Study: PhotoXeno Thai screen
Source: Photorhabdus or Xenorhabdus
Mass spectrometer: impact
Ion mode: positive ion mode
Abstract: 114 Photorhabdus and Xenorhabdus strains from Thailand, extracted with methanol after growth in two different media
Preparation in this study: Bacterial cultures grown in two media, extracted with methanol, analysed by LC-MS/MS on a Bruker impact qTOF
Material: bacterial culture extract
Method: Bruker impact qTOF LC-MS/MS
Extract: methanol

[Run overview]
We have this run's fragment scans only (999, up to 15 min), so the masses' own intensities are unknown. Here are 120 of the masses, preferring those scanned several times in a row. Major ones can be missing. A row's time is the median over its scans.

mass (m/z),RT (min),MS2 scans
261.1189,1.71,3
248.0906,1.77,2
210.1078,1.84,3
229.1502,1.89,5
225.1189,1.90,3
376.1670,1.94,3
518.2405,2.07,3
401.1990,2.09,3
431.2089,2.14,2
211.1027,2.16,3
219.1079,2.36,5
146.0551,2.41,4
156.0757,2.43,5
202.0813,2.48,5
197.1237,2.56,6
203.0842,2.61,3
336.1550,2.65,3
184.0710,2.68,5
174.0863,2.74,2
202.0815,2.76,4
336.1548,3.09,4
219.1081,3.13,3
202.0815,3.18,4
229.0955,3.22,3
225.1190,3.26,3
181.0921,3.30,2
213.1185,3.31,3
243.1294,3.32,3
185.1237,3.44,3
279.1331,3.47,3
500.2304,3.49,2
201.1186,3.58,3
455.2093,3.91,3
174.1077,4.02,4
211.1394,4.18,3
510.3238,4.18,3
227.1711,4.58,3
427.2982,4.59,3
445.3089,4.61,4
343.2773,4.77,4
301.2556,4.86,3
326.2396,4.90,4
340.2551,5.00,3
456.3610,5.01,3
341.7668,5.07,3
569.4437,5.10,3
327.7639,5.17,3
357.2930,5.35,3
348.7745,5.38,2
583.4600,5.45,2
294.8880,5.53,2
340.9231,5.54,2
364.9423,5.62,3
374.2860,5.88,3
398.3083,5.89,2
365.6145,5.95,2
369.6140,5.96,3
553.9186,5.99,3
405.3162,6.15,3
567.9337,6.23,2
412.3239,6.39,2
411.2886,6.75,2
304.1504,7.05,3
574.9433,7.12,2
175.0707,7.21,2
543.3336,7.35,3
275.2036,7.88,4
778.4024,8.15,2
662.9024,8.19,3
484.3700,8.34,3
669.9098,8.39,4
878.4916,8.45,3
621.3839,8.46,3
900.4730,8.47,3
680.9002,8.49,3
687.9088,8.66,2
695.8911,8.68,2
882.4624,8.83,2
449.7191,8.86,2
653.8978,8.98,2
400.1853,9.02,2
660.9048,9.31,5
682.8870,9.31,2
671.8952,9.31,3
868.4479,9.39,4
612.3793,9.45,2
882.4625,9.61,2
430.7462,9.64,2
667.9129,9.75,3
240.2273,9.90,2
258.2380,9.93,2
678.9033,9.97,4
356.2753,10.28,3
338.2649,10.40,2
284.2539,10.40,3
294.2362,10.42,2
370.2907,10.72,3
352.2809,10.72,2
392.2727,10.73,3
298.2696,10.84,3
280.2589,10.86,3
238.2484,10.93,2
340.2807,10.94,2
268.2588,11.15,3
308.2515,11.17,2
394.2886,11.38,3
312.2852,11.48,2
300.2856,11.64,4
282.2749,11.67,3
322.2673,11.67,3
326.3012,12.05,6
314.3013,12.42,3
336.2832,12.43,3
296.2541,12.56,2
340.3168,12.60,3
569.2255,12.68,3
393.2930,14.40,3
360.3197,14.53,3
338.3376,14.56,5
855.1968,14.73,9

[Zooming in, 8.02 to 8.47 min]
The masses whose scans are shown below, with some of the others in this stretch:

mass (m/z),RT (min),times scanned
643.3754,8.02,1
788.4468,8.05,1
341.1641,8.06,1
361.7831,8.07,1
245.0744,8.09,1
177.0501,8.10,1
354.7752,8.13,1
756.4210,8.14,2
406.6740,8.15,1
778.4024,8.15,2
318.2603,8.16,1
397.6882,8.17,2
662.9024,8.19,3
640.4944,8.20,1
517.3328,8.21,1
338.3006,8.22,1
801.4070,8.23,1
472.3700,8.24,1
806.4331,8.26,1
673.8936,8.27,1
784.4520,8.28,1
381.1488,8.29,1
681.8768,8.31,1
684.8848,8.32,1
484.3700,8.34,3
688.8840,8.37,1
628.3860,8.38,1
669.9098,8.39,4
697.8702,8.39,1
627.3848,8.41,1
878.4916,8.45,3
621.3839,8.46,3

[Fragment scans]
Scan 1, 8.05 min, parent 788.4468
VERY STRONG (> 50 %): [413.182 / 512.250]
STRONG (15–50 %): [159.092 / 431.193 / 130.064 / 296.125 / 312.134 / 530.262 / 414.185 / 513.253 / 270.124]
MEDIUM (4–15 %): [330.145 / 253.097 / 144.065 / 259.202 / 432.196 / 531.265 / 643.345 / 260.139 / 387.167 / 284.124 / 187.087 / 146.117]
Likely formula C39H61N7O10 ([M+H]+, ion C39H62N7O10+). (p = 0.77).
Peak formulas, by exact mass: 130.064: C9H8N+; 144.065: C6H10NO3+; 146.117: C7H16NO2+; 159.092: C10H11N2+; 187.087: C11H11N2O+

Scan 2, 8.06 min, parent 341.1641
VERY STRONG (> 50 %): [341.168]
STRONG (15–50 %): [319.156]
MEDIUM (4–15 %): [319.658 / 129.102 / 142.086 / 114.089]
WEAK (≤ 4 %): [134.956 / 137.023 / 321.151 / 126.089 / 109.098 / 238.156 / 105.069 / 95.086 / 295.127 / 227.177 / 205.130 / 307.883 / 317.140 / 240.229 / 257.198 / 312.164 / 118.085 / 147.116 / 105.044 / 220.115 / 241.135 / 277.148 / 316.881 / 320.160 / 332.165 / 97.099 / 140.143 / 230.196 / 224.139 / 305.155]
By mass alone: 147.116 C11H15+, 140.143 C9H18N+, 118.085 C5H12NO2+, 97.099 C7H13+, 95.086 C7H11+.

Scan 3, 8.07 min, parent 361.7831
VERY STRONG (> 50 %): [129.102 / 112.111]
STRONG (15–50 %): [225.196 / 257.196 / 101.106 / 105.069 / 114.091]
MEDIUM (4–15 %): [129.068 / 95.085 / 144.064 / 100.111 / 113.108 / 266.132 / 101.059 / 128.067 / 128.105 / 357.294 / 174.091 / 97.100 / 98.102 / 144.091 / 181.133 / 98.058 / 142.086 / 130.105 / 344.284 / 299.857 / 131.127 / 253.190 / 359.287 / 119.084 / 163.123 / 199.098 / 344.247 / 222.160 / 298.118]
By mass alone: 131.127 C5H15N4+, 113.108 C6H13N2+, 112.111 C7H14N+, 101.106 C5H13N2+, 100.111 C6H14N+, 97.100 C7H13+.

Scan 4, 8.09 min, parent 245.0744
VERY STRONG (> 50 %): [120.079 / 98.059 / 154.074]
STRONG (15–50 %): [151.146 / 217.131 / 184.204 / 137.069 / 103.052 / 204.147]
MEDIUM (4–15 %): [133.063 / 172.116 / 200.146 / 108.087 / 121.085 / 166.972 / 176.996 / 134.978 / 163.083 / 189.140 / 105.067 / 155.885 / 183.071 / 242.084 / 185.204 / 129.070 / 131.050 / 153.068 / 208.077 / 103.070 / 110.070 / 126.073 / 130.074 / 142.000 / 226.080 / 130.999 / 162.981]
Ranked ion formulas (unconfirmed): C9H13N2O6+, score 0.15.

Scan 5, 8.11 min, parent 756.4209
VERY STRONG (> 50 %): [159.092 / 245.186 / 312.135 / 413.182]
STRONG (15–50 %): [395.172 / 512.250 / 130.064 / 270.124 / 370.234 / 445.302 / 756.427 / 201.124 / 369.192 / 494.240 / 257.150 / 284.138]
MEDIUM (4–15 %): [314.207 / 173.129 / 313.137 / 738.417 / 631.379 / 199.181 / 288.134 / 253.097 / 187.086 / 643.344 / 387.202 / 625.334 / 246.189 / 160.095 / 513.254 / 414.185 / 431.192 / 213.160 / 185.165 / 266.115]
Tentatively CCC(C)C1NC(=O)C(C(C)C)NC(=O)C(C(C)O)NC(=O)C(Cc2c[nH]c3ccccc23)NC(=O)C(NC(C)=O)C(C)OC(=O)C(CC(C)C)NC1=O or a related isomer (C38H57N7O9, [M+H]+). (p = 0.52). Likely class: Peptidomimetics.
Peak formulas, by exact mass: 130.064: C9H8N+; 159.092: C10H11N2+; 173.129: C8H17N2O2+; 185.165: C10H21N2O+; 187.086: C11H11N2O+; 199.181: C11H23N2O+; 201.124: C9H17N2O3+; 213.160: C11H21N2O2+; 284.138: C16H18N3O2+; 512.250: C26H34N5O6+; 738.417: C38H56N7O8+; 756.427: C38H58N7O9+ (precursor)
Chance of each structure for C38H57N7O9 [M+H]+: CCC(C)C1NC(=O)C(C(C)C)NC(=O)C(C(C)O)NC(=O)C(Cc2c[nH]c3ccccc23)NC(=O)C(NC(C)=O)C(C)OC(=O)C(CC(C)C)NC1=O 38%; other 62%

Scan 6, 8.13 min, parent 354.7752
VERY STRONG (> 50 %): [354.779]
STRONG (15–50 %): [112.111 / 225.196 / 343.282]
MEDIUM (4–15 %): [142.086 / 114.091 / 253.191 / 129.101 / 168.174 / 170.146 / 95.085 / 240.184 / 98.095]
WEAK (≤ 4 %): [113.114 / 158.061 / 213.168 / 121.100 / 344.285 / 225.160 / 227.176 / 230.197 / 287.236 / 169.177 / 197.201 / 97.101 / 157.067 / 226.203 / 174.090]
By mass alone: 112.111 C7H14N+, 98.095 C6H12N+.

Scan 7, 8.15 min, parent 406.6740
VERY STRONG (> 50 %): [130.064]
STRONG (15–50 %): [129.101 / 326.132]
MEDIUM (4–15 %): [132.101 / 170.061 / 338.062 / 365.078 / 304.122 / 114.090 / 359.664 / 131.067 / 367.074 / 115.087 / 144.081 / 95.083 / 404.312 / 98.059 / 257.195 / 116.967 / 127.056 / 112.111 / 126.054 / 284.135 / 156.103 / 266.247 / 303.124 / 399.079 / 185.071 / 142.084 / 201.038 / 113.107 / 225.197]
By mass alone: 115.087 C5H11N2O+, 112.111 C7H14N+.

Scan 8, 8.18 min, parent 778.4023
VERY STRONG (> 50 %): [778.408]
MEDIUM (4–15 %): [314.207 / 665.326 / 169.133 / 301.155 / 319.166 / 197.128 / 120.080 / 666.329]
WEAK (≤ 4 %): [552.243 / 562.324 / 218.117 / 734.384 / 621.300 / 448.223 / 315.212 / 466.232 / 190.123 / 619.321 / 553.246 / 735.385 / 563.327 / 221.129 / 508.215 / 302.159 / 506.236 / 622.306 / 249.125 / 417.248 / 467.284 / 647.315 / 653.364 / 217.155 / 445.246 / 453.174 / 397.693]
Appears at about the same time as scan 5, and together they fit one molecule, C38H57N7O9, as [M+H]+ there and [M+Na]+ here. Tentatively CCC(C)C1NC(=O)C(C(C)C)NC(=O)C(C(C)O)NC(=O)C(Cc2c[nH]c3ccccc23)NC(=O)C(NC(C)=O)C(C)OC(=O)C(CC(C)C)NC1=O or a related isomer (C38H57N7O9, [M+Na]+). (p = 0.51). Likely class: Peptidomimetics. This ion alone may not settle the call.
Peak formulas, by exact mass: 120.080: C8H10N+; 169.133: C9H17N2O+; 190.123: C12H16NO+; 218.117: C13H16NO2+; 778.408: C38H57N7NaO9+ (precursor)

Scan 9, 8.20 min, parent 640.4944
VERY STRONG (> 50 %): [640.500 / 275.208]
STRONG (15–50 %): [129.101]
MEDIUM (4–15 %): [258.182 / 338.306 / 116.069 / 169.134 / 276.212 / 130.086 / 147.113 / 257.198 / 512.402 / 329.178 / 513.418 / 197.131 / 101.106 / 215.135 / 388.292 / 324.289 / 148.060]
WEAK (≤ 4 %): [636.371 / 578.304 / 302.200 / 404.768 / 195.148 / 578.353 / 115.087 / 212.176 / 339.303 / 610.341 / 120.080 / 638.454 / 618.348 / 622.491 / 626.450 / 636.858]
By mass alone: 116.069 C5H10NO2+, 115.087 C5H11N2O+, 101.106 C5H13N2+.

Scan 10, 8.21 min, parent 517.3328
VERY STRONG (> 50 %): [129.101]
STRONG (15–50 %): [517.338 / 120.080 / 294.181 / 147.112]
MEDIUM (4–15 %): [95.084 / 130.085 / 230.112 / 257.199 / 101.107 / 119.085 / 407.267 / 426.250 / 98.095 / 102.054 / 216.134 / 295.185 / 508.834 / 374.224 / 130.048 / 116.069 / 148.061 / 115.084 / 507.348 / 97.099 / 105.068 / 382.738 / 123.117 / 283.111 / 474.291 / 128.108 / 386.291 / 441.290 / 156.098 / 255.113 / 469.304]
By mass alone: 116.069 C5H10NO2+, 115.084 C5H11N2O+, 102.054 C4H8NO2+, 101.107 C5H13N2+, 98.095 C6H12N+.

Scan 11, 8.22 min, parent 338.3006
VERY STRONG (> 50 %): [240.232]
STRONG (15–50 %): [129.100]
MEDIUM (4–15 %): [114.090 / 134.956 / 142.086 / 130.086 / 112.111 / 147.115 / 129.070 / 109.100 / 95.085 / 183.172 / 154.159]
Ranked ion formulas (unconfirmed): C21H40NO2+, score 0.30. By mass alone: 112.111 C7H14N+.

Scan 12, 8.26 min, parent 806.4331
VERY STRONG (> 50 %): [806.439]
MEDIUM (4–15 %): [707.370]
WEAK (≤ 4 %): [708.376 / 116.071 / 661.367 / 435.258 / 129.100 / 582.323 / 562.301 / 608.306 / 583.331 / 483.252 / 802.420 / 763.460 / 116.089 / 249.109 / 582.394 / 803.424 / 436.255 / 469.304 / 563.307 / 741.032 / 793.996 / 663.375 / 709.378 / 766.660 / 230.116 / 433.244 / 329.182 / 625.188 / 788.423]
Tentatively Xentrivalpeptide B, CC(=O)NC(C(=O)NC1C(=O)NC(Cc2ccccc2)C(=O)N2CCCC2C(=O)NC(C(C)C)C(=O)NC(C(C)C)C(=O)NC(C(C)C)C(=O)OC1C)C(C)C or a related isomer (C40H61N7O9, [M+Na]+). This ion alone may not settle the call. (p = 0.61).
Peak formulas, by exact mass: 116.071: C5H10NO2+; 788.423: C40H59N7NaO8+; 806.439: C40H61N7NaO9+ (precursor)

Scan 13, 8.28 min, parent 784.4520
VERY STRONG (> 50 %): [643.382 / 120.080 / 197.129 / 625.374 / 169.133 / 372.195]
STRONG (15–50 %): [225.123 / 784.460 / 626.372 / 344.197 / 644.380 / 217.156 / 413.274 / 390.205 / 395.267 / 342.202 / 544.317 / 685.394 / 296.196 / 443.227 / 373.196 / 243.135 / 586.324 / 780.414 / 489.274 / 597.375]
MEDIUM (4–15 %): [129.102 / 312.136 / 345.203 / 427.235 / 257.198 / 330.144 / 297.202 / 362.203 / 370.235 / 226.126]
Elutes with scan 12, and the two masses fit one molecule, C40H61N7O9, as [M+Na]+ there and [M+H]+ here. Tentatively Xentrivalpeptide B, CC(=O)NC(C(=O)NC1C(=O)NC(Cc2ccccc2)C(=O)N2CCCC2C(=O)NC(C(C)C)C(=O)NC(C(C)C)C(=O)NC(C(C)C)C(=O)OC1C)C(C)C or a related isomer (C40H61N7O9, [M+H]+). (p = 0.70). Likely class: Peptidomimetics.
Peak formulas, by exact mass: 120.080: C8H10N+; 169.133: C9H17N2O+; 197.129: C10H17N2O2+; 225.123: C11H17N2O3+; 784.460: C40H62N7O9+ (precursor)

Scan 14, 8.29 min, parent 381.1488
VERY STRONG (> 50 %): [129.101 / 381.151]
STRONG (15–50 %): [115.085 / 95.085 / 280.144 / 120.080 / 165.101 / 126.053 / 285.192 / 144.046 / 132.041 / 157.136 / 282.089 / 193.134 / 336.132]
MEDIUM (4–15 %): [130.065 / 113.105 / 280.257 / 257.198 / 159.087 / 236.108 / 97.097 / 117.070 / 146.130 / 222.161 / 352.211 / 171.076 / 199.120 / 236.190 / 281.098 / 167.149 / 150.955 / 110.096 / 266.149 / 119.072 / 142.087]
By mass alone: 146.130 C6H16N3O+, 142.087 C7H12NO2+, 115.085 C5H11N2O+, 113.105 C6H13N2+.

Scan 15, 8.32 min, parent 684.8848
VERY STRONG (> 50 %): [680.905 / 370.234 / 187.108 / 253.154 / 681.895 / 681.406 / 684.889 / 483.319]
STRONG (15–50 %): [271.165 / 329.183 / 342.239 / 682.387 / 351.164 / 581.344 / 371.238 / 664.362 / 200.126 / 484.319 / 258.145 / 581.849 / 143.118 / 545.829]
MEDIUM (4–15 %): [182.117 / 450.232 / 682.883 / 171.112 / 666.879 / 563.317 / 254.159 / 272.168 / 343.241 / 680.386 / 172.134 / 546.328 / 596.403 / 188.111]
Precursor loses H2O to 666.879. By mass alone: 172.134 C9H18NO2+.

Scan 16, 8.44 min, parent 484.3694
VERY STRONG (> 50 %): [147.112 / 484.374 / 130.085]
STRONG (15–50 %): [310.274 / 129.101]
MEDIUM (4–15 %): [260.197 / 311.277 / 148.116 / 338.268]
Likely formula C26H49N3O5 ([M+H]+, ion C26H50N3O5+). (p = 0.85).
Peak formulas, by exact mass: 130.085: C6H12NO2+; 147.112: C6H15N2O2+; 310.274: C19H36NO2+; 338.268: C20H36NO3+; 484.374: C26H50N3O5+ (precursor)

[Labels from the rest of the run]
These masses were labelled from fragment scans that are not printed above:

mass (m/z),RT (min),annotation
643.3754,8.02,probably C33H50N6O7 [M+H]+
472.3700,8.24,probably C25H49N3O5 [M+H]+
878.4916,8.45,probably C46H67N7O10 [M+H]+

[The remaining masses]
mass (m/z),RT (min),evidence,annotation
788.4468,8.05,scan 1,probably C39H61N7O10 [M+H]+
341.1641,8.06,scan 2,not assigned
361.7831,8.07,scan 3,not assigned
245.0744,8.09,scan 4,not assigned
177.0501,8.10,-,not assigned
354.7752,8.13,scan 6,not assigned
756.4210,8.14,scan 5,"tentatively CCC(C)C1NC(=O)C(C(C)C)NC(=O)C(C(C)O)NC(=O)C(Cc2c[nH]c3ccccc23)NC(=O)C(NC(C)=O)C(C)OC(=O)C(CC(C)C)NC1=O or an isomer, C38H57N7O9 [M+H]+"
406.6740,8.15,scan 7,not assigned
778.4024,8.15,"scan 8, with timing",probably [M+Na]+ of the molecule that gives 756.4210 (C38H57N7O9)
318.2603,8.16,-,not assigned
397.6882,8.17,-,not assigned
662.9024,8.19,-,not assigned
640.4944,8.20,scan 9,not assigned
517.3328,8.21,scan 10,not assigned
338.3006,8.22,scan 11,not assigned
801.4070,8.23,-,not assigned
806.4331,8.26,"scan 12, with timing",probably [M+Na]+ of the molecule that gives 784.4520 (tentatively Xentrivalpeptide B or an isomer)
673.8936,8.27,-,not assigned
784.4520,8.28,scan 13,"tentatively Xentrivalpeptide B or an isomer, C40H61N7O9 [M+H]+"
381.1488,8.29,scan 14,not assigned
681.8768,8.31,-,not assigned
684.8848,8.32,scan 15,not assigned
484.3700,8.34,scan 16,probably C26H49N3O5 [M+H]+
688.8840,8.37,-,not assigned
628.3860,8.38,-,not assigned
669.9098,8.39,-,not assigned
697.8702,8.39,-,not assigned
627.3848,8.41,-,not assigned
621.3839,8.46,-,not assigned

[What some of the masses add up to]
- At 8.14 min, 2 masses probably come from one molecule, tentatively CCC(C)C1NC(=O)C(C(C)C)NC(=O)C(C(C)O)NC(=O)C(Cc2c[nH]c3ccccc23)NC(=O)C(NC(C)=O)C(C)OC(=O)C(CC(C)C)NC1=O or an isomer (C38H57N7O9): 756.4210 [M+H]+ and 778.4024 [M+Na]+.
- At 8.28 min, 2 masses probably come from one molecule, tentatively Xentrivalpeptide B or an isomer (C40H61N7O9): 784.4520 [M+H]+ and 806.4331 [M+Na]+.